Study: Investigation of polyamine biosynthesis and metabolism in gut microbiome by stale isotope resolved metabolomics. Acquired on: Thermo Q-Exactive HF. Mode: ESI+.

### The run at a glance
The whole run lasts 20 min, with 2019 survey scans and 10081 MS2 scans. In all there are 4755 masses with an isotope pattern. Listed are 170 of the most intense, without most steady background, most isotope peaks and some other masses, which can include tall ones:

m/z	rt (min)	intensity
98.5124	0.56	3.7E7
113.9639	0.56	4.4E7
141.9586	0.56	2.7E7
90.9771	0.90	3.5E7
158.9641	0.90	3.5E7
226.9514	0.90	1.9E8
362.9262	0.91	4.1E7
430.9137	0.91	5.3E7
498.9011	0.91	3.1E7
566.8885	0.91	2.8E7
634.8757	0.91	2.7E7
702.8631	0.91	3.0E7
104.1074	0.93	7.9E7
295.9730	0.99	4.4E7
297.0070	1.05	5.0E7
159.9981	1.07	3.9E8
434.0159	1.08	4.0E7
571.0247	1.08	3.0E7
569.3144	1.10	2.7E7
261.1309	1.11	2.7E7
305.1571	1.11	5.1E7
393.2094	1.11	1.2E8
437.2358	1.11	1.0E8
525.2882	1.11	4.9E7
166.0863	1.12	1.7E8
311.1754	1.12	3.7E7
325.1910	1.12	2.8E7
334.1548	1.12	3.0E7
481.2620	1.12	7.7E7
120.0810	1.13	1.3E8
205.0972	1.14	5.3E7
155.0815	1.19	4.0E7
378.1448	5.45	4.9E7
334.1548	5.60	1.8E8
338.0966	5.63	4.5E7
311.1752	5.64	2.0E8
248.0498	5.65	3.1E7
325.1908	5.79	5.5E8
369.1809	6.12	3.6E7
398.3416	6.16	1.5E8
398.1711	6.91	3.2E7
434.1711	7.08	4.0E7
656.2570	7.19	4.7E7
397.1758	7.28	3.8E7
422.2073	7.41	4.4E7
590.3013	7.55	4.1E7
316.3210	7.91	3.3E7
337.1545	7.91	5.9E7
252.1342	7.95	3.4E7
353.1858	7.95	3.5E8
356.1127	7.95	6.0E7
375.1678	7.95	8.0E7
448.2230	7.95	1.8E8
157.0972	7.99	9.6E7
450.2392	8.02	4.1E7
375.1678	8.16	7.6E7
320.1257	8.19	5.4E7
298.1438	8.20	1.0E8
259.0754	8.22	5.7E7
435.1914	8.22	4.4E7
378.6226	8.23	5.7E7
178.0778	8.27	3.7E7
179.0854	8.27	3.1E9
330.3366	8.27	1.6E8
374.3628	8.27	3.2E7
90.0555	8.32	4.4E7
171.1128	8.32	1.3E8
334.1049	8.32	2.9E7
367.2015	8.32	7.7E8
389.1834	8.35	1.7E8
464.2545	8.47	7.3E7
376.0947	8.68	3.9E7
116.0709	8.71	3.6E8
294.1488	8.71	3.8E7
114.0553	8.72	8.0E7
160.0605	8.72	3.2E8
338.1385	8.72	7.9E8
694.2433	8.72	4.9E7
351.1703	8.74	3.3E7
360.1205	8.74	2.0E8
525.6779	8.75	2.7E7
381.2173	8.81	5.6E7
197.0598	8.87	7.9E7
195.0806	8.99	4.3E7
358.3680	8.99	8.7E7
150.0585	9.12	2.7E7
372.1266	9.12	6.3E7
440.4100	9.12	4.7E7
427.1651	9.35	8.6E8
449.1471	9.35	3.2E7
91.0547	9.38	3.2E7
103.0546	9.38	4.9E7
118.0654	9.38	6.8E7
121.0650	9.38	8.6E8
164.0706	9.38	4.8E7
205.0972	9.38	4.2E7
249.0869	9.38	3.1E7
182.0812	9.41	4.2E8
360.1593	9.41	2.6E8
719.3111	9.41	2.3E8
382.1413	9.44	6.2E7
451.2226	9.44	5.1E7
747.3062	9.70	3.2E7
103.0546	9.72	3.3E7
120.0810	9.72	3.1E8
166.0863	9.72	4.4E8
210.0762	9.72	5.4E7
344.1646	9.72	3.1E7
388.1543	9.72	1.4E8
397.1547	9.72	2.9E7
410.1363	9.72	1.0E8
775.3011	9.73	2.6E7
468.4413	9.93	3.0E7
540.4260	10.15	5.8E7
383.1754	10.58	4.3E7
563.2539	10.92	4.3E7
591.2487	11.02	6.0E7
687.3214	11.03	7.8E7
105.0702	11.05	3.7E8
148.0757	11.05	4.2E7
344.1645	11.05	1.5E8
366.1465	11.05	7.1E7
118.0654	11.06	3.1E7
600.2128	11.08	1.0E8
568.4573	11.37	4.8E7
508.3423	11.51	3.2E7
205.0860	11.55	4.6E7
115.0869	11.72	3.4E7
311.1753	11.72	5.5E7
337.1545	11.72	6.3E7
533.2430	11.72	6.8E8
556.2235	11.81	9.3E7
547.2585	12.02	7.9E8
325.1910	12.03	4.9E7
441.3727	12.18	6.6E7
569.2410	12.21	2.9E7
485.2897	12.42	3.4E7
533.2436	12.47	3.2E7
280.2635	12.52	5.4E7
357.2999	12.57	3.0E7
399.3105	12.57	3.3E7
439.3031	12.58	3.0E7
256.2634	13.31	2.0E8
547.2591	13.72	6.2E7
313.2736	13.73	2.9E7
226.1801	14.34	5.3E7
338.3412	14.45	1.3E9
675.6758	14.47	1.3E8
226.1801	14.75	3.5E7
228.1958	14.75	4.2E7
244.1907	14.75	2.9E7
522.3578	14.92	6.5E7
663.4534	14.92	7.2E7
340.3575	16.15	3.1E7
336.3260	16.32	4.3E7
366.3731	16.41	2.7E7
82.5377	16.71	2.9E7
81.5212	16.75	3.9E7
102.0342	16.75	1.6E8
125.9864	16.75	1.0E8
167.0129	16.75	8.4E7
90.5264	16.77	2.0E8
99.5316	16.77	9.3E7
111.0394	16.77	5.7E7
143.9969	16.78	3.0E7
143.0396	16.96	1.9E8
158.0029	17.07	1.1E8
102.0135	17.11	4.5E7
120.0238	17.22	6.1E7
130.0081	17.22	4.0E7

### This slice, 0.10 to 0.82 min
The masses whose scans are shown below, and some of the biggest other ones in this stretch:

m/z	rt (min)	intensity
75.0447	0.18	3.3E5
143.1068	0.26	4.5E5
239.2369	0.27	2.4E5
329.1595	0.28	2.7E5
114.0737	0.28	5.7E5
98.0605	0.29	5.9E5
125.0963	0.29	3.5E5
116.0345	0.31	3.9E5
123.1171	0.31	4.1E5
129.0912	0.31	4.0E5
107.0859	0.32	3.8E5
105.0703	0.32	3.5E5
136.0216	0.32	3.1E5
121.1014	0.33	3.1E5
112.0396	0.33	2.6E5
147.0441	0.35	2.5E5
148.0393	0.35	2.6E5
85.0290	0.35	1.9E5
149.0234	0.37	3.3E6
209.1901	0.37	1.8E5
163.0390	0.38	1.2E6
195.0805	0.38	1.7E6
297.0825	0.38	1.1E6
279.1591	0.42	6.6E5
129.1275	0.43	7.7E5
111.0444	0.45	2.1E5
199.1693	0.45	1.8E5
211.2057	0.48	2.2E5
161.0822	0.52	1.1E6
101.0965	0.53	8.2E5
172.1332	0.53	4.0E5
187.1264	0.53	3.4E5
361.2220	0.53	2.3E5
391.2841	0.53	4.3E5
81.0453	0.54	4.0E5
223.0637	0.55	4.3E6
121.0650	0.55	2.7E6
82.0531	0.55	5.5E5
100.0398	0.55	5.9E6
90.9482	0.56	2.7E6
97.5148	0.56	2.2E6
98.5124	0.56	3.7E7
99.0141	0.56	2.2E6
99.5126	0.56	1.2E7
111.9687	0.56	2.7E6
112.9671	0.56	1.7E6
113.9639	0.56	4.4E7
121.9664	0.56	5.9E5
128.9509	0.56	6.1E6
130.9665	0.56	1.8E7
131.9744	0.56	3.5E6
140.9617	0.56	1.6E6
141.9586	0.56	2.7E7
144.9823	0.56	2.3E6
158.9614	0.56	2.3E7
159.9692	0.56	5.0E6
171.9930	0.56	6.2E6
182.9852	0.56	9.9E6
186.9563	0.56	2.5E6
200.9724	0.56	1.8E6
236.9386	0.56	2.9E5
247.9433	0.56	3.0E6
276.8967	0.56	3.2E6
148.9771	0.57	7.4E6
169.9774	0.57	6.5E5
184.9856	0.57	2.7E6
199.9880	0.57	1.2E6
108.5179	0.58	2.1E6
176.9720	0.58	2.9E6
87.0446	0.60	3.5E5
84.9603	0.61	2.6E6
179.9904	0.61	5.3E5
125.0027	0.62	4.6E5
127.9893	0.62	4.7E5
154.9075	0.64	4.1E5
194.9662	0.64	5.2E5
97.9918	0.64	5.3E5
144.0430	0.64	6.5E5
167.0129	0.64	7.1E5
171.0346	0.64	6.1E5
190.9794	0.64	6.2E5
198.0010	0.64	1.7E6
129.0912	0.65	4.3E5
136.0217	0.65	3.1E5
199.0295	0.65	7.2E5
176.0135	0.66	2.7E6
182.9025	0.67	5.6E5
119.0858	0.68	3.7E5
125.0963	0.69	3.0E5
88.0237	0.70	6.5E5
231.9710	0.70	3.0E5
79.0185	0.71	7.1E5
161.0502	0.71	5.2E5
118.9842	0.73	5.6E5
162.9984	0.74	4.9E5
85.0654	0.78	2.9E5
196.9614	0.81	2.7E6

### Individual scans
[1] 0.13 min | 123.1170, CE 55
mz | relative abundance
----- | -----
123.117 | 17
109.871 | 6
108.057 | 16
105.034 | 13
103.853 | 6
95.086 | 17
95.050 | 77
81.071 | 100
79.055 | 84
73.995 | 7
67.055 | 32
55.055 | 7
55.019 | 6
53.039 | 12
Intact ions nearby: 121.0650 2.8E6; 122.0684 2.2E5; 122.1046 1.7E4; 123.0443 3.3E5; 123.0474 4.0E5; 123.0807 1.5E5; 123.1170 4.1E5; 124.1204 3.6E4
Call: The ion is C9H15+.
Peak assignments: 123.117 = C9H15+ precursor | 95.086 = C7H11+ loss of C2H4 | 81.071 = C6H9+ loss of C3H6 | 79.055 = C6H7+ loss of C3H8 | 67.055 = C5H7+ loss of C4H8 | 55.055 = C4H7+ loss of C5H8 | 53.039 = C4H5+ loss of C5H10

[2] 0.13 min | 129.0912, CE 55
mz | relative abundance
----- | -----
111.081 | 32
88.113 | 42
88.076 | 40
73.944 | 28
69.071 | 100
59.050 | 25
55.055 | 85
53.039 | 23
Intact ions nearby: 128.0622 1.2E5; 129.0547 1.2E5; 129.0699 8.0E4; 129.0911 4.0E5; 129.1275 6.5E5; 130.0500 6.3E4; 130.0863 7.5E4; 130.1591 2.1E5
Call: C7H13O2+; most likely C7H12O2 as [M+H]+. No structure assigned.
Candidates for C7H12O2 [M+H]+, with the chance of each: 0.06 Cyclohexanecarboxylic acid, O=C(O)C1CCCCC1 | 0.04 5-propyloxolan-2-one, CCCC1CCC(=O)O1 | 0.90 something else
Peak assignments: 111.081 = C7H11O+ loss of H2O | 69.071 = C5H9+ loss of C2H4O2 | 59.050 = C3H7O+ loss of C4H6O | 55.055 = C4H7+ loss of C3H6O2 | 53.039 = C4H5+ loss of C3H8O2

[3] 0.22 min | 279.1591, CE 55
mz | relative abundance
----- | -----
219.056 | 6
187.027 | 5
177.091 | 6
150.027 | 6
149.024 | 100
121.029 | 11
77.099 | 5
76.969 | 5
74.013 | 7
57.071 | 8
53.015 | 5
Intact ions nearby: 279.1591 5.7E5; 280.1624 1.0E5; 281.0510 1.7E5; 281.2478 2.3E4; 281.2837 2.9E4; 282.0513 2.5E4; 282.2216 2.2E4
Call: C16H23O4+; most likely C16H22O4 as [M+H]+. No structure assigned. Class: Benzene and substituted derivatives.
Peak assignments: 177.091 = C11H13O2+ | 149.024 = C8H5O3+ | 121.029 = C7H5O2+ | 57.071 = C4H9+

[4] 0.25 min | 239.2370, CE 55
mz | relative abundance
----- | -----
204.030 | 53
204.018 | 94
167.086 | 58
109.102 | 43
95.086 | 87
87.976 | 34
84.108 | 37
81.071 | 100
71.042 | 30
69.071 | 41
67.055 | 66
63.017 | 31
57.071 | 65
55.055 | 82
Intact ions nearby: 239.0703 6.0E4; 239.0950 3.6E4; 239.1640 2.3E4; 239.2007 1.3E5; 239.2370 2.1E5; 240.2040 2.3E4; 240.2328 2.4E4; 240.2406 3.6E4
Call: The ion is C16H31O+. Much of the strong signal is not assigned to this ion. The spectrum may be mixed.

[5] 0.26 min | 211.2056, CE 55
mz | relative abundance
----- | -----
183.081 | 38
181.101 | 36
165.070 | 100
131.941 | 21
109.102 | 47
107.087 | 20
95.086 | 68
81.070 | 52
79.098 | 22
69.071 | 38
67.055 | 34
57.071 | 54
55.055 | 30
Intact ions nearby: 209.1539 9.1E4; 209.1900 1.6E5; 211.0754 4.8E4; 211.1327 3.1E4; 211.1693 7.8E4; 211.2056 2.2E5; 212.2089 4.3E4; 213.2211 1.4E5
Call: C14H27O+; most likely C14H26O as [M+H]+. No structure assigned.
Peak assignments: 109.102 = C8H13+ | 107.087 = C8H11+ | 95.086 = C7H11+ | 81.070 = C6H9+ | 69.071 = C5H9+ | 67.055 = C5H7+ | 57.071 = C4H9+ | 55.055 = C4H7+

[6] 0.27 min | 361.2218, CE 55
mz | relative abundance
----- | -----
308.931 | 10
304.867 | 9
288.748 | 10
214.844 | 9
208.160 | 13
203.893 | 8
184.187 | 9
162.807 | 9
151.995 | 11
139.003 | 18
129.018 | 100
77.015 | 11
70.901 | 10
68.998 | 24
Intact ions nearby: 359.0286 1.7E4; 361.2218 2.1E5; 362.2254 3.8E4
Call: [M+H]+ of C18H32O7: Tributyl citrate, CCCCOC(=O)CC(O)(CC(=O)OCCCC)C(=O)OCCCC, or an isomer much like it. Class: Carboxylic acids and derivatives.
Candidates for C18H32O7 [M+H]+, with the chance of each: 0.39 Tributyl citrate, CCCCOC(=O)CC(O)(CC(=O)OCCCC)C(=O)OCCCC | 0.10 tris(2-methylpropyl) 2-hydroxypropane-1,2,3-tricarboxylate, CC(C)COC(=O)CC(O)(CC(=O)OCC(C)C)C(=O)OCC(C)C | 0.51 something else
Peak assignments: 129.018 = C5H5O4+ | 68.998 = C3HO2+

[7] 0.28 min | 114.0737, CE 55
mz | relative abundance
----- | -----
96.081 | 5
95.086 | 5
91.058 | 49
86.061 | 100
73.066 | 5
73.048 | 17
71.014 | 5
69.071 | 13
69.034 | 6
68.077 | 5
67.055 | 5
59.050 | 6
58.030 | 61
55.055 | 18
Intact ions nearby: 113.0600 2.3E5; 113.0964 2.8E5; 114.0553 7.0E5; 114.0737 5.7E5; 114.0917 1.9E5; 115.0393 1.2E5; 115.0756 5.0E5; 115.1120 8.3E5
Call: No confident formula. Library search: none. The spectrum may be mixed.

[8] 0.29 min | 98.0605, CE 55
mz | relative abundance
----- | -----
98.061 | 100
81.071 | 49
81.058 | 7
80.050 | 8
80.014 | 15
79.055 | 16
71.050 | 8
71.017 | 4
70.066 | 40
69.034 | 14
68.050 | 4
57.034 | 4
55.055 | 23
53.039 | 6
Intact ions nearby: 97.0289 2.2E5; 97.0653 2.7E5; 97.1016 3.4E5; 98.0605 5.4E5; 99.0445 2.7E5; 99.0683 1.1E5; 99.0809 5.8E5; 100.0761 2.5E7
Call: Precursor loses H2O to 80.050, HCN to 71.050, CO to 70.066, HNCO to 55.055. Low-mass fragments fit 80.050 C5H6N+, 71.050 C4H7O+, 70.066 C4H8N+. Possible markers: 70.066 (proline immonium). No confident formula. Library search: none.

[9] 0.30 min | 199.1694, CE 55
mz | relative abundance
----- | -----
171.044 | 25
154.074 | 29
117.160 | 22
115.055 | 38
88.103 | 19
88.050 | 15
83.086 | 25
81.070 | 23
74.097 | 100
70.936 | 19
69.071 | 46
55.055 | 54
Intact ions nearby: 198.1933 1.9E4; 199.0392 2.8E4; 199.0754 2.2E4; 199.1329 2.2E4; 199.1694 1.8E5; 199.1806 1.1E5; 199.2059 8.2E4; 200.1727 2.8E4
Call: The ion is C12H23O2+. Much of the strong signal is not assigned to this ion. The spectrum may be mixed.

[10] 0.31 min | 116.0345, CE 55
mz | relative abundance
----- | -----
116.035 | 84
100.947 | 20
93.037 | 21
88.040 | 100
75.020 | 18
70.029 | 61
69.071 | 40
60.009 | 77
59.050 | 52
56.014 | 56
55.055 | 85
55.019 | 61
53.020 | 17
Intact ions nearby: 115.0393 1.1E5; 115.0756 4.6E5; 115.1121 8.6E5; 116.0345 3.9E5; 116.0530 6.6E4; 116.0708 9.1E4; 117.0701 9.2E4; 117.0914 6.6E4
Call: C4H6NO3+; most likely C4H5NO3 as [M+H]+. No structure assigned.
Candidates for C4H5NO3 [M+H]+, with the chance of each: 0.26 N-Hydroxysuccinimide, O=C1CCC(=O)N1O | 0.03 5-hydroxyiminooxolan-2-one, O=C1CCC(=NO)O1 | 0.71 something else
Peak assignments: 116.035 = C4H6NO3+ precursor | 88.040 = C3H6NO2+ loss of CO | 70.029 = C3H4NO+ loss of CH2O2 | 60.009 = CH2NO2+ loss of C3H4O | 56.014 = C2H2NO+ loss of C2H4O2 | 55.019 = C3H3O+ loss of CH3NO2

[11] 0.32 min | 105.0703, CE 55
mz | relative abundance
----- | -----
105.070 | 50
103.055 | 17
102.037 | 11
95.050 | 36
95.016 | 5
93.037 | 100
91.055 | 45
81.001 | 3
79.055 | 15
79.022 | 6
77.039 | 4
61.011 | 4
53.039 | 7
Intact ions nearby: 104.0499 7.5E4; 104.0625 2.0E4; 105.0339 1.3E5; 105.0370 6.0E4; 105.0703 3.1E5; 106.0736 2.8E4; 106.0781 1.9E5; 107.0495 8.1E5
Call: The ion is C8H9+. May be an in-source fragment. Much of the strong signal is not assigned to this ion.

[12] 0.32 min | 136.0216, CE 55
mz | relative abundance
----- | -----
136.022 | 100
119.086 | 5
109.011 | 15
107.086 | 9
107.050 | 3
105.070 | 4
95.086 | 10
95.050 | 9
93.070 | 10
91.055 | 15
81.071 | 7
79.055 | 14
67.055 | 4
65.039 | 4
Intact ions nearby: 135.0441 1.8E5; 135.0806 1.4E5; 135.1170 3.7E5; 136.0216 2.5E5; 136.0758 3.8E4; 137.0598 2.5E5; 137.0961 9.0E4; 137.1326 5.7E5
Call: Tentative composition C7H6NS+.

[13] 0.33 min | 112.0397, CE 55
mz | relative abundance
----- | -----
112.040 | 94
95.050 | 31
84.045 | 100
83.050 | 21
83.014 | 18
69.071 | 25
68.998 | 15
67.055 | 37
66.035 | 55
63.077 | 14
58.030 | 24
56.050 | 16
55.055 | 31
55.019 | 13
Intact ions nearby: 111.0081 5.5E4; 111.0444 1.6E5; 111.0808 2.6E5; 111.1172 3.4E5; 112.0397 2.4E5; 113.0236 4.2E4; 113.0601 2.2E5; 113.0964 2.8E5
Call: C5H6NO2+; most likely C5H5NO2 as [M+H]+. No structure assigned.
Peak assignments: 112.040 = C5H6NO2+ precursor | 84.045 = C4H6NO+ loss of CO | 83.014 = C4H3O2+ loss of CH3N | 68.998 = C3HO2+ loss of C2H5N | 66.035 = C4H4N+ loss of CH2O2 | 58.030 = C2H4NO+ loss of C3H2O | 56.050 = C3H6N+ loss of C2O2 | 55.019 = C3H3O+ loss of C2H3NO

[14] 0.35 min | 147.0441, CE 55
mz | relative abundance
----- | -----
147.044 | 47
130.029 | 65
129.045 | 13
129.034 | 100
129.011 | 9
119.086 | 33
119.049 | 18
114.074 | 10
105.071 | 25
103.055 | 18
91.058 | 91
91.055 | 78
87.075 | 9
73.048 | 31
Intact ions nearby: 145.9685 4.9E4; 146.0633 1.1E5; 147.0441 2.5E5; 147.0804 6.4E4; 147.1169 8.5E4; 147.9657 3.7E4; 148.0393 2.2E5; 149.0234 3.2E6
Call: The ion is C9H7O2+.

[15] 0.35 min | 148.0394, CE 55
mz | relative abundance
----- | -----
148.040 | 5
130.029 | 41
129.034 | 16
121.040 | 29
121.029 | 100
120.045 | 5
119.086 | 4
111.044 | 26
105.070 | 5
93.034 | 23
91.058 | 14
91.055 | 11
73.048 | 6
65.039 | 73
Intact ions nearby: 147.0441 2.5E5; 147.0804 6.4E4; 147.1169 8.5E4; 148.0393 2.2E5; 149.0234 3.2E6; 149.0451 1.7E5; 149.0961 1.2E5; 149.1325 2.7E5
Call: Precursor loses H2O to 130.029, HCN to 121.029. Low-mass fragments fit 93.034 C6H5O+. No confident formula. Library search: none.

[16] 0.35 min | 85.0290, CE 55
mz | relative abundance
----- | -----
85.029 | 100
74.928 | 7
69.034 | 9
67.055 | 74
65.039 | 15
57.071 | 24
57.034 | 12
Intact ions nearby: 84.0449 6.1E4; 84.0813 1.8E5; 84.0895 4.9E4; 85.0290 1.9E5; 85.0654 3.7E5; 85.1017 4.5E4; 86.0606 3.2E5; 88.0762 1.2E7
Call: Low-mass fragments fit 69.034 C4H5O+. No confident formula. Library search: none. The spectrum may be mixed.

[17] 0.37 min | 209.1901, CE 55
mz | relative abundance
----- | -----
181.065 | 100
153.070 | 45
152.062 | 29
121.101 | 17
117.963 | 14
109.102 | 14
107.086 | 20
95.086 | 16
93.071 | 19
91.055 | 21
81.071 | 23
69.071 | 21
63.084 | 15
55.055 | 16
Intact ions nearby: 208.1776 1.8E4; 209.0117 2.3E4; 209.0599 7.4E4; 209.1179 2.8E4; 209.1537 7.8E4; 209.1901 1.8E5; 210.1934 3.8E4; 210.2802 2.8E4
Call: C14H25O+; most likely C14H24O as [M+H]+. No structure assigned. Much of the strong signal is not assigned to this ion. The spectrum may be mixed.

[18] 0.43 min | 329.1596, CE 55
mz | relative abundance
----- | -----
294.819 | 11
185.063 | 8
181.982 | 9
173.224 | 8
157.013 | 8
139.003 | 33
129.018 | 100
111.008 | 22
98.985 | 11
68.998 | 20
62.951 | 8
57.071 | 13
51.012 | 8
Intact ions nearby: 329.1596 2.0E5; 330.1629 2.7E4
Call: The ion is C16H25O7+. Class: Carboxylic acids and derivatives.
Candidates for C16H26O8 [M+H-H2O]+, with the chance of each: 0.10 CCCCCCCCOC(=O)CC(O)(CC(=O)OC(C)=O)C(=O)O | 0.09 CCCCOC(=O)CC(O)(CC(=O)OCCCC)C(=O)OC(C)=O | 0.09 CCCCOC(=O)CC(O)(CC(=O)OC(C)=O)C(=O)OCCCC | 0.05 3-acetyloxycarbonyl-3-hydroxy-5-octoxy-5-oxopentanoic acid, CCCCCCCCOC(=O)CC(O)(CC(=O)O)C(=O)OC(C)=O | 0.05 CCCCC(CC)COC(=O)CC(O)(CC(=O)OC(C)=O)C(=O)O | 0.62 something else
Peak assignments: 157.013 = C6H5O5+ | 129.018 = C5H5O4+ | 111.008 = C5H3O3+ | 68.998 = C3HO2+ | 57.071 = C4H9+

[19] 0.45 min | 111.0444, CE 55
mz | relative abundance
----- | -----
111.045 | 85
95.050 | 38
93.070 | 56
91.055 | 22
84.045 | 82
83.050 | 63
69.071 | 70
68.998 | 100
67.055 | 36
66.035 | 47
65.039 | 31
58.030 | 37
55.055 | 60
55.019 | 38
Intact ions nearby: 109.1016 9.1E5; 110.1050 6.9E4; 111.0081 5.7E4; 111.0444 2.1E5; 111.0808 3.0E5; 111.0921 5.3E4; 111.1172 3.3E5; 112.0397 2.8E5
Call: C6H7O2+; most likely C6H6O2 as [M+H]+. No structure assigned. The spectrum may be mixed.

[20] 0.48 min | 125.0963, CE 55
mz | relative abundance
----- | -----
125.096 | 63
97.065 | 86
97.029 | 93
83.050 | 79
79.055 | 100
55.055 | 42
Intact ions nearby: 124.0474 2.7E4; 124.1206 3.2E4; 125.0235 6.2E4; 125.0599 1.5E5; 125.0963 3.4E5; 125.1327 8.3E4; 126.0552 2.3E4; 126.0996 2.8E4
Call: The ion is C8H13O+.
Peak assignments: 125.096 = C8H13O+ precursor | 97.065 = C6H9O+ loss of C2H4 | 83.050 = C5H7O+ loss of C3H6 | 79.055 = C6H7+ loss of C2H6O | 55.055 = C4H7+ loss of C4H6O

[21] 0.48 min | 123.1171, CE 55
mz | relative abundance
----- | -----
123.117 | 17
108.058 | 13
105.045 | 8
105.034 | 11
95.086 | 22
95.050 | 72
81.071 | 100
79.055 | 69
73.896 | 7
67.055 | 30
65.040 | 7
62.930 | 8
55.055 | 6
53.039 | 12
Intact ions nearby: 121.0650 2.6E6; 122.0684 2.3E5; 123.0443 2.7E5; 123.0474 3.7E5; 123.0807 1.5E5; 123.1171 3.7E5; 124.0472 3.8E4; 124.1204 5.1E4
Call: The ion is C9H15+.
Peak assignments: 123.117 = C9H15+ precursor | 95.086 = C7H11+ loss of C2H4 | 81.071 = C6H9+ loss of C3H6 | 79.055 = C6H7+ loss of C3H8 | 67.055 = C5H7+ loss of C4H8 | 65.040 = C5H5+ loss of C4H10 | 55.055 = C4H7+ loss of C5H8 | 53.039 = C4H5+ loss of C5H10

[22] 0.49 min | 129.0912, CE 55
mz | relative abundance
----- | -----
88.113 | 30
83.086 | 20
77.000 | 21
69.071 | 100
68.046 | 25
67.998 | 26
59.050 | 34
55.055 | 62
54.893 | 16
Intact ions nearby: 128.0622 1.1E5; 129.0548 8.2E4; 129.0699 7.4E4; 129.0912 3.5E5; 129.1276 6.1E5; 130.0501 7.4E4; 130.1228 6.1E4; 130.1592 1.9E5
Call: C7H13O2+; most likely C7H12O2 as [M+H]+. No structure assigned.
Candidates for C7H12O2 [M+H]+, with the chance of each: 0.15 Cyclohexanecarboxylic acid, O=C(O)C1CCCCC1 | 0.06 4-Heptenoic acid, CCC=CCCC(=O)O | 0.04 5-propyloxolan-2-one, CCCC1CCC(=O)O1 | 0.75 something else
Peak assignments: 83.086 = C6H11+ loss of CH2O2 | 69.071 = C5H9+ loss of C2H4O2 | 59.050 = C3H7O+ loss of C4H6O | 55.055 = C4H7+ loss of C3H6O2

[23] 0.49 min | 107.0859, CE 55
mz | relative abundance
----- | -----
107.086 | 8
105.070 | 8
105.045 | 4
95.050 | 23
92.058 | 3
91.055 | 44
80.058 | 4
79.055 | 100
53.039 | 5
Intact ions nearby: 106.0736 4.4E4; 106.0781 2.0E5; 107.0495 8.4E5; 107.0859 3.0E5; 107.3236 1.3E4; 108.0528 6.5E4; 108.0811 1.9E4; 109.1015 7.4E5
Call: The ion is C8H11+.
Candidates for C8H12O [M+H-H2O]+, with the chance of each: 0.07 2,5-dimethylcyclohexa-2,4-dien-1-ol, CC1=CC=C(C)C(O)C1 | 0.06 1,5-dimethylcyclohexa-2,4-dien-1-ol, CC1=CC=CC(C)(O)C1 | 0.05 1,4-dimethylcyclohexa-2,4-dien-1-ol, CC1=CCC(C)(O)C=C1 | 0.82 something else
Peak assignments: 107.086 = C8H11+ precursor | 91.055 = C7H7+ loss of CH4 | 79.055 = C6H7+ loss of C2H4 | 53.039 = C4H5+ loss of C4H6

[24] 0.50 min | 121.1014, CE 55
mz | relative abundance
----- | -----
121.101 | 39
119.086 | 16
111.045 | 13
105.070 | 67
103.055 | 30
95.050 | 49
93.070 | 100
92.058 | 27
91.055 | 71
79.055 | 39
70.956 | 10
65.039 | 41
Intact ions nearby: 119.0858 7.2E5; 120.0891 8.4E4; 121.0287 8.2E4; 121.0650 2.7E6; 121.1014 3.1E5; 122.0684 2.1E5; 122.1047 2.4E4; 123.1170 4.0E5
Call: The ion is C9H13+.
Peak assignments: 121.101 = C9H13+ precursor | 105.070 = C8H9+ loss of CH4 | 93.070 = C7H9+ loss of C2H4 | 91.055 = C7H7+ loss of C2H6 | 79.055 = C6H7+ loss of C3H6 | 65.039 = C5H5+ loss of C4H8

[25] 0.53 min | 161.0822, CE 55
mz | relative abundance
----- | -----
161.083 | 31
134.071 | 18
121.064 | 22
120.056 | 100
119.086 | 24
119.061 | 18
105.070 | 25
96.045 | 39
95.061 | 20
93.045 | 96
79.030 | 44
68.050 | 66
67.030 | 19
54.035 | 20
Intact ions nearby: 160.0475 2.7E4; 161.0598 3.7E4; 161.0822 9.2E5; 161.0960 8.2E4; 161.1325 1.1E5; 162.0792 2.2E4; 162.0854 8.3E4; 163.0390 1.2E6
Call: The ion is C8H9N4+.
Peak assignments: 161.083 = C8H9N4+ precursor | 134.071 = C7H8N3+ loss of HCN | 121.064 = C6H7N3+• | 120.056 = C6H6N3+ loss of C2H3N | 119.061 = C7H7N2+ loss of CH2N2 | 95.061 = C5H7N2+ loss of C3H2N2 | 93.045 = C5H5N2+ loss of C3H4N2 | 79.030 = C4H3N2+ loss of C4H6N2 | 68.050 = C4H6N+ loss of C4H3N3 | 67.030 = C3H3N2+ loss of C5H6N2 | 54.035 = C3H4N+

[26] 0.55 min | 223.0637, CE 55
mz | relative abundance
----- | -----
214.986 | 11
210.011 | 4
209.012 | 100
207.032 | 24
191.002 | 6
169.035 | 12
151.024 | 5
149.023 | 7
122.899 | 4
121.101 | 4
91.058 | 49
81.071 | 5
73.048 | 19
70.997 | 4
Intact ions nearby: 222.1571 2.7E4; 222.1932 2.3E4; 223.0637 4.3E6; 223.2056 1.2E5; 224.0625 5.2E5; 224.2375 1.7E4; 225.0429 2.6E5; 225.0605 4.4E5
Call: Reads as metal adduct ion.

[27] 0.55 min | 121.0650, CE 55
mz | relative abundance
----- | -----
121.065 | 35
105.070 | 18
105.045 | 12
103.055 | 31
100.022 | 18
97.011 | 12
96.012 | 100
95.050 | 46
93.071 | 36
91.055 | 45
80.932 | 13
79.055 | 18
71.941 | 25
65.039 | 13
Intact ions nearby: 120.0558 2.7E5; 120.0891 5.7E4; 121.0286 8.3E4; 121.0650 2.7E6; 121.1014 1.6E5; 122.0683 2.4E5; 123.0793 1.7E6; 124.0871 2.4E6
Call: The ion is C8H9O+. This scan alone may not settle the call.

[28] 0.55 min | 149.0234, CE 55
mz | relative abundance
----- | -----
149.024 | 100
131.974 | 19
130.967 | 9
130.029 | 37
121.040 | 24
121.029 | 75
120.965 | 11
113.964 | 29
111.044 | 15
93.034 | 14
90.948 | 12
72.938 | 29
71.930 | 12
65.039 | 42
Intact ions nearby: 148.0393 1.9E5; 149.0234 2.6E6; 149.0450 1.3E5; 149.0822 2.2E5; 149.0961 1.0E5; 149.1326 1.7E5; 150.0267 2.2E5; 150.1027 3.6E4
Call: The ion is C8H5O3+.

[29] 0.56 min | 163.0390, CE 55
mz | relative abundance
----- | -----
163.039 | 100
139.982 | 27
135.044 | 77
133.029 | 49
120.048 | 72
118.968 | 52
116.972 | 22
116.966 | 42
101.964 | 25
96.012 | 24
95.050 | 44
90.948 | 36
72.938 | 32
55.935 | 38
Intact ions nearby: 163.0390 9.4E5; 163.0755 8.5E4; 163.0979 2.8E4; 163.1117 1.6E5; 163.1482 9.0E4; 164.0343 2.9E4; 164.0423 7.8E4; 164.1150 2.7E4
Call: The ion is C9H7O3+. Much of the strong signal is not assigned to this ion.

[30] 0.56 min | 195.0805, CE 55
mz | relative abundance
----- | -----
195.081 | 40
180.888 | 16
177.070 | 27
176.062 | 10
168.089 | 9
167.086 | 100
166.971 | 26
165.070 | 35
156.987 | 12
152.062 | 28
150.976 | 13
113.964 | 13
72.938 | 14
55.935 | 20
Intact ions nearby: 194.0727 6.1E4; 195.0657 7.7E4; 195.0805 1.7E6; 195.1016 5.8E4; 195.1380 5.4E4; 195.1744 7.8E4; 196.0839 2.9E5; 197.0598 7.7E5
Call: The ion is C14H11O+.
Peak assignments: 195.081 = C14H11O+ precursor | 177.070 = C14H9+ loss of H2O | 176.062 = C14H8+• | 167.086 = C13H11+ loss of CO | 165.070 = C13H9+ loss of CH2O | 152.062 = C12H8+•

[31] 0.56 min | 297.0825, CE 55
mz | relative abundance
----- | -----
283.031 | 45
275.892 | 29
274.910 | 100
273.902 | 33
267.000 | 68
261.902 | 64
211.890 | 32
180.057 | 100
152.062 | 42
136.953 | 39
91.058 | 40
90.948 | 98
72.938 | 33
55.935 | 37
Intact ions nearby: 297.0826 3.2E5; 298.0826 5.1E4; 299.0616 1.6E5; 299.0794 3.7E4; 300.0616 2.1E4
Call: Reads as siloxane background ion. This scan alone may not settle the call.

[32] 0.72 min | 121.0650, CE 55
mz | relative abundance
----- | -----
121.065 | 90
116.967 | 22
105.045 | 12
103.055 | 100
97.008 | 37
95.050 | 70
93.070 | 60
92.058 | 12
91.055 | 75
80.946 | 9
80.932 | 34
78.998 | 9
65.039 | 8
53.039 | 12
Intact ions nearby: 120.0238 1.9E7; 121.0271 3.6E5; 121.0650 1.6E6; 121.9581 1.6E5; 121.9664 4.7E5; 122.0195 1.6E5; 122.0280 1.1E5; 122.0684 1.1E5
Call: The ion is C8H9O+. Class: Benzene and substituted derivatives.
Peak assignments: 121.065 = C8H9O+ precursor | 103.055 = C8H7+ loss of H2O | 95.050 = C6H7O+ loss of C2H2 | 93.070 = C7H9+ loss of CO | 91.055 = C7H7+ loss of CH2O | 65.039 = C5H5+ loss of C3H4O | 53.039 = C4H5+ loss of C4H4O

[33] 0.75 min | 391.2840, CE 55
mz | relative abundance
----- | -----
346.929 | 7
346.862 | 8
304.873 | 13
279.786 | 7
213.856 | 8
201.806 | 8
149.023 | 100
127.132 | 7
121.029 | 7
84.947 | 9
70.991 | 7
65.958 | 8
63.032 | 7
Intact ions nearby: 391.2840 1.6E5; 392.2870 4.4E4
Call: [M+H]+ of C24H38O4; a weak lead is Dioctyl Phthalate, CCCCCCCCOC(=O)c1ccccc1C(=O)OCCCCCCCC or something close to it. Class: Benzene and substituted derivatives.
Candidates for C24H38O4 [M+H]+, with the chance of each: 0.06 Dioctyl Phthalate, CCCCCCCCOC(=O)c1ccccc1C(=O)OCCCCCCCC | 0.06 2-O-octan-3-yl 1-O-octyl benzene-1,2-dicarboxylate, CCCCCCCCOC(=O)c1ccccc1C(=O)OC(CC)CCCCC | 0.05 Di-n-2-propylpentylphthalate, CCCC(CCC)COC(=O)c1ccccc1C(=O)OCC(CCC)CCC | 0.83 something else
Peak assignments: 149.023 = C8H5O3+ | 121.029 = C7H5O2+

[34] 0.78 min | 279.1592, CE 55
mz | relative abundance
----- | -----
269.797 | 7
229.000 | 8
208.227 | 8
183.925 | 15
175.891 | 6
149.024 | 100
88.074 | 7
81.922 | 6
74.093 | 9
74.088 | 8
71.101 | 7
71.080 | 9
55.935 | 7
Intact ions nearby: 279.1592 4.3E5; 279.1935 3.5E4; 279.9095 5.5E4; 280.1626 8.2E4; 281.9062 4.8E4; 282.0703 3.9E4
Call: The ion is C16H23O4+. Class: Benzene and substituted derivatives.
Candidates for C16H22O4 [M+H]+, with the chance of each: 0.13 Octyl hydrogen phthalate, CCCCCCCCOC(=O)c1ccccc1C(=O)O | 0.06 Diisobutyl phthalate, CC(C)COC(=O)c1ccccc1C(=O)OCC(C)C | 0.06 Dibutyl phthalate, CCCCOC(=O)c1ccccc1C(=O)OCCCC | 0.75 something else
Peak assignments: 149.024 = C8H5O3+

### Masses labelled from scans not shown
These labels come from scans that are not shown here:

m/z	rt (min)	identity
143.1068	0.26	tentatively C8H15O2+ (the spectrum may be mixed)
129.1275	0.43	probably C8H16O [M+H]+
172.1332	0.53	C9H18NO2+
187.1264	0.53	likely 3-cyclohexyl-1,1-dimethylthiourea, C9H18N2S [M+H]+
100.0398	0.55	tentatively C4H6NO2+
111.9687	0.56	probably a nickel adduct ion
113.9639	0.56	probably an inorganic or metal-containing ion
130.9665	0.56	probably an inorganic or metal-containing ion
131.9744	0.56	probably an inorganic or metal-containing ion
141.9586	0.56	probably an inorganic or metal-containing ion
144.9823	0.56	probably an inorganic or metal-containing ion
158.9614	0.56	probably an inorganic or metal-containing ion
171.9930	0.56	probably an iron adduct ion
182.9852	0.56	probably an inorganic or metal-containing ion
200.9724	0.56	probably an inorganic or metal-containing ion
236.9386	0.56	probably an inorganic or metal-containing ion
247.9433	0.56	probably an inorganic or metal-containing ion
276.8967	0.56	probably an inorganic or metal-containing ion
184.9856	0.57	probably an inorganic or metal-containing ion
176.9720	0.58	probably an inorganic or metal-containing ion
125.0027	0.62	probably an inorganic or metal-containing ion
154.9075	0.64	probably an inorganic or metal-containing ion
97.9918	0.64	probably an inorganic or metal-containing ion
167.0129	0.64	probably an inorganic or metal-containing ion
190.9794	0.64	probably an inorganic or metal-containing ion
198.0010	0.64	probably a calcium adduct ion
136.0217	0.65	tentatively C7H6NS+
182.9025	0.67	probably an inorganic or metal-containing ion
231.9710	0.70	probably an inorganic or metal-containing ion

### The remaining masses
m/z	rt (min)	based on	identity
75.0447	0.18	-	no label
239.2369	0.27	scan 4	probably C16H31O+ (the spectrum may be mixed)
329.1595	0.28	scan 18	C16H25O7+
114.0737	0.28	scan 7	no label
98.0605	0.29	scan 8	no label
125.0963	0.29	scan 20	C8H13O+
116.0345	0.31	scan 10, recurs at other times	probably C4H5NO3 [M+H]+ (perhaps background, or a peak's tail)
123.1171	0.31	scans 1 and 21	C9H15+
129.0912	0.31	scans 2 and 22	probably C7H12O2 [M+H]+
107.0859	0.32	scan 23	C8H11+
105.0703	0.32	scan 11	probably C8H9+ (the spectrum may be mixed)
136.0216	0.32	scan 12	tentatively C7H6NS+
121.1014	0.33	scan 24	C9H13+
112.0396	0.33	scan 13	probably C5H5NO2 [M+H]+
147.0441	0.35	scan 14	probably C9H7O2+
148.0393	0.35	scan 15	no label
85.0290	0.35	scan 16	no label
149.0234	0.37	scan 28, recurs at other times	probably C8H5O3+ (perhaps background, or a peak's tail)
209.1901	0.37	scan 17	probably C14H24O [M+H]+ (the spectrum may be mixed)
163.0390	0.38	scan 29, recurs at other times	probably C9H7O3+ (the spectrum may be mixed) (perhaps background, or a peak's tail)
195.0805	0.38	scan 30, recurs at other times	C14H11O+ (perhaps background, or a peak's tail)
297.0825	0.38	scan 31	probably a siloxane background ion
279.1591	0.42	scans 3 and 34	probably C16H22O4 [M+H]+
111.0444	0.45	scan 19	probably C6H6O2 [M+H]+ (the spectrum may be mixed)
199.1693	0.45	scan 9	probably C12H23O2+ (the spectrum may be mixed)
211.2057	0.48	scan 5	probably C14H26O [M+H]+
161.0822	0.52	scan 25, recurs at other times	C8H9N4+ (perhaps background, or a peak's tail)
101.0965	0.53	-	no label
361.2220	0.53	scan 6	Tributyl citrate or an isomer, C18H32O7 [M+H]+, usually a lab contaminant
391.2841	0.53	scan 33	tentatively Dioctyl Phthalate or an isomer, C24H38O4 [M+H]+, usually a lab contaminant
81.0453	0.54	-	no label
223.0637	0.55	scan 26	probably a metal adduct ion
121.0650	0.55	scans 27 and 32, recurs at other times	probably C8H9O+ (perhaps background, or a peak's tail)
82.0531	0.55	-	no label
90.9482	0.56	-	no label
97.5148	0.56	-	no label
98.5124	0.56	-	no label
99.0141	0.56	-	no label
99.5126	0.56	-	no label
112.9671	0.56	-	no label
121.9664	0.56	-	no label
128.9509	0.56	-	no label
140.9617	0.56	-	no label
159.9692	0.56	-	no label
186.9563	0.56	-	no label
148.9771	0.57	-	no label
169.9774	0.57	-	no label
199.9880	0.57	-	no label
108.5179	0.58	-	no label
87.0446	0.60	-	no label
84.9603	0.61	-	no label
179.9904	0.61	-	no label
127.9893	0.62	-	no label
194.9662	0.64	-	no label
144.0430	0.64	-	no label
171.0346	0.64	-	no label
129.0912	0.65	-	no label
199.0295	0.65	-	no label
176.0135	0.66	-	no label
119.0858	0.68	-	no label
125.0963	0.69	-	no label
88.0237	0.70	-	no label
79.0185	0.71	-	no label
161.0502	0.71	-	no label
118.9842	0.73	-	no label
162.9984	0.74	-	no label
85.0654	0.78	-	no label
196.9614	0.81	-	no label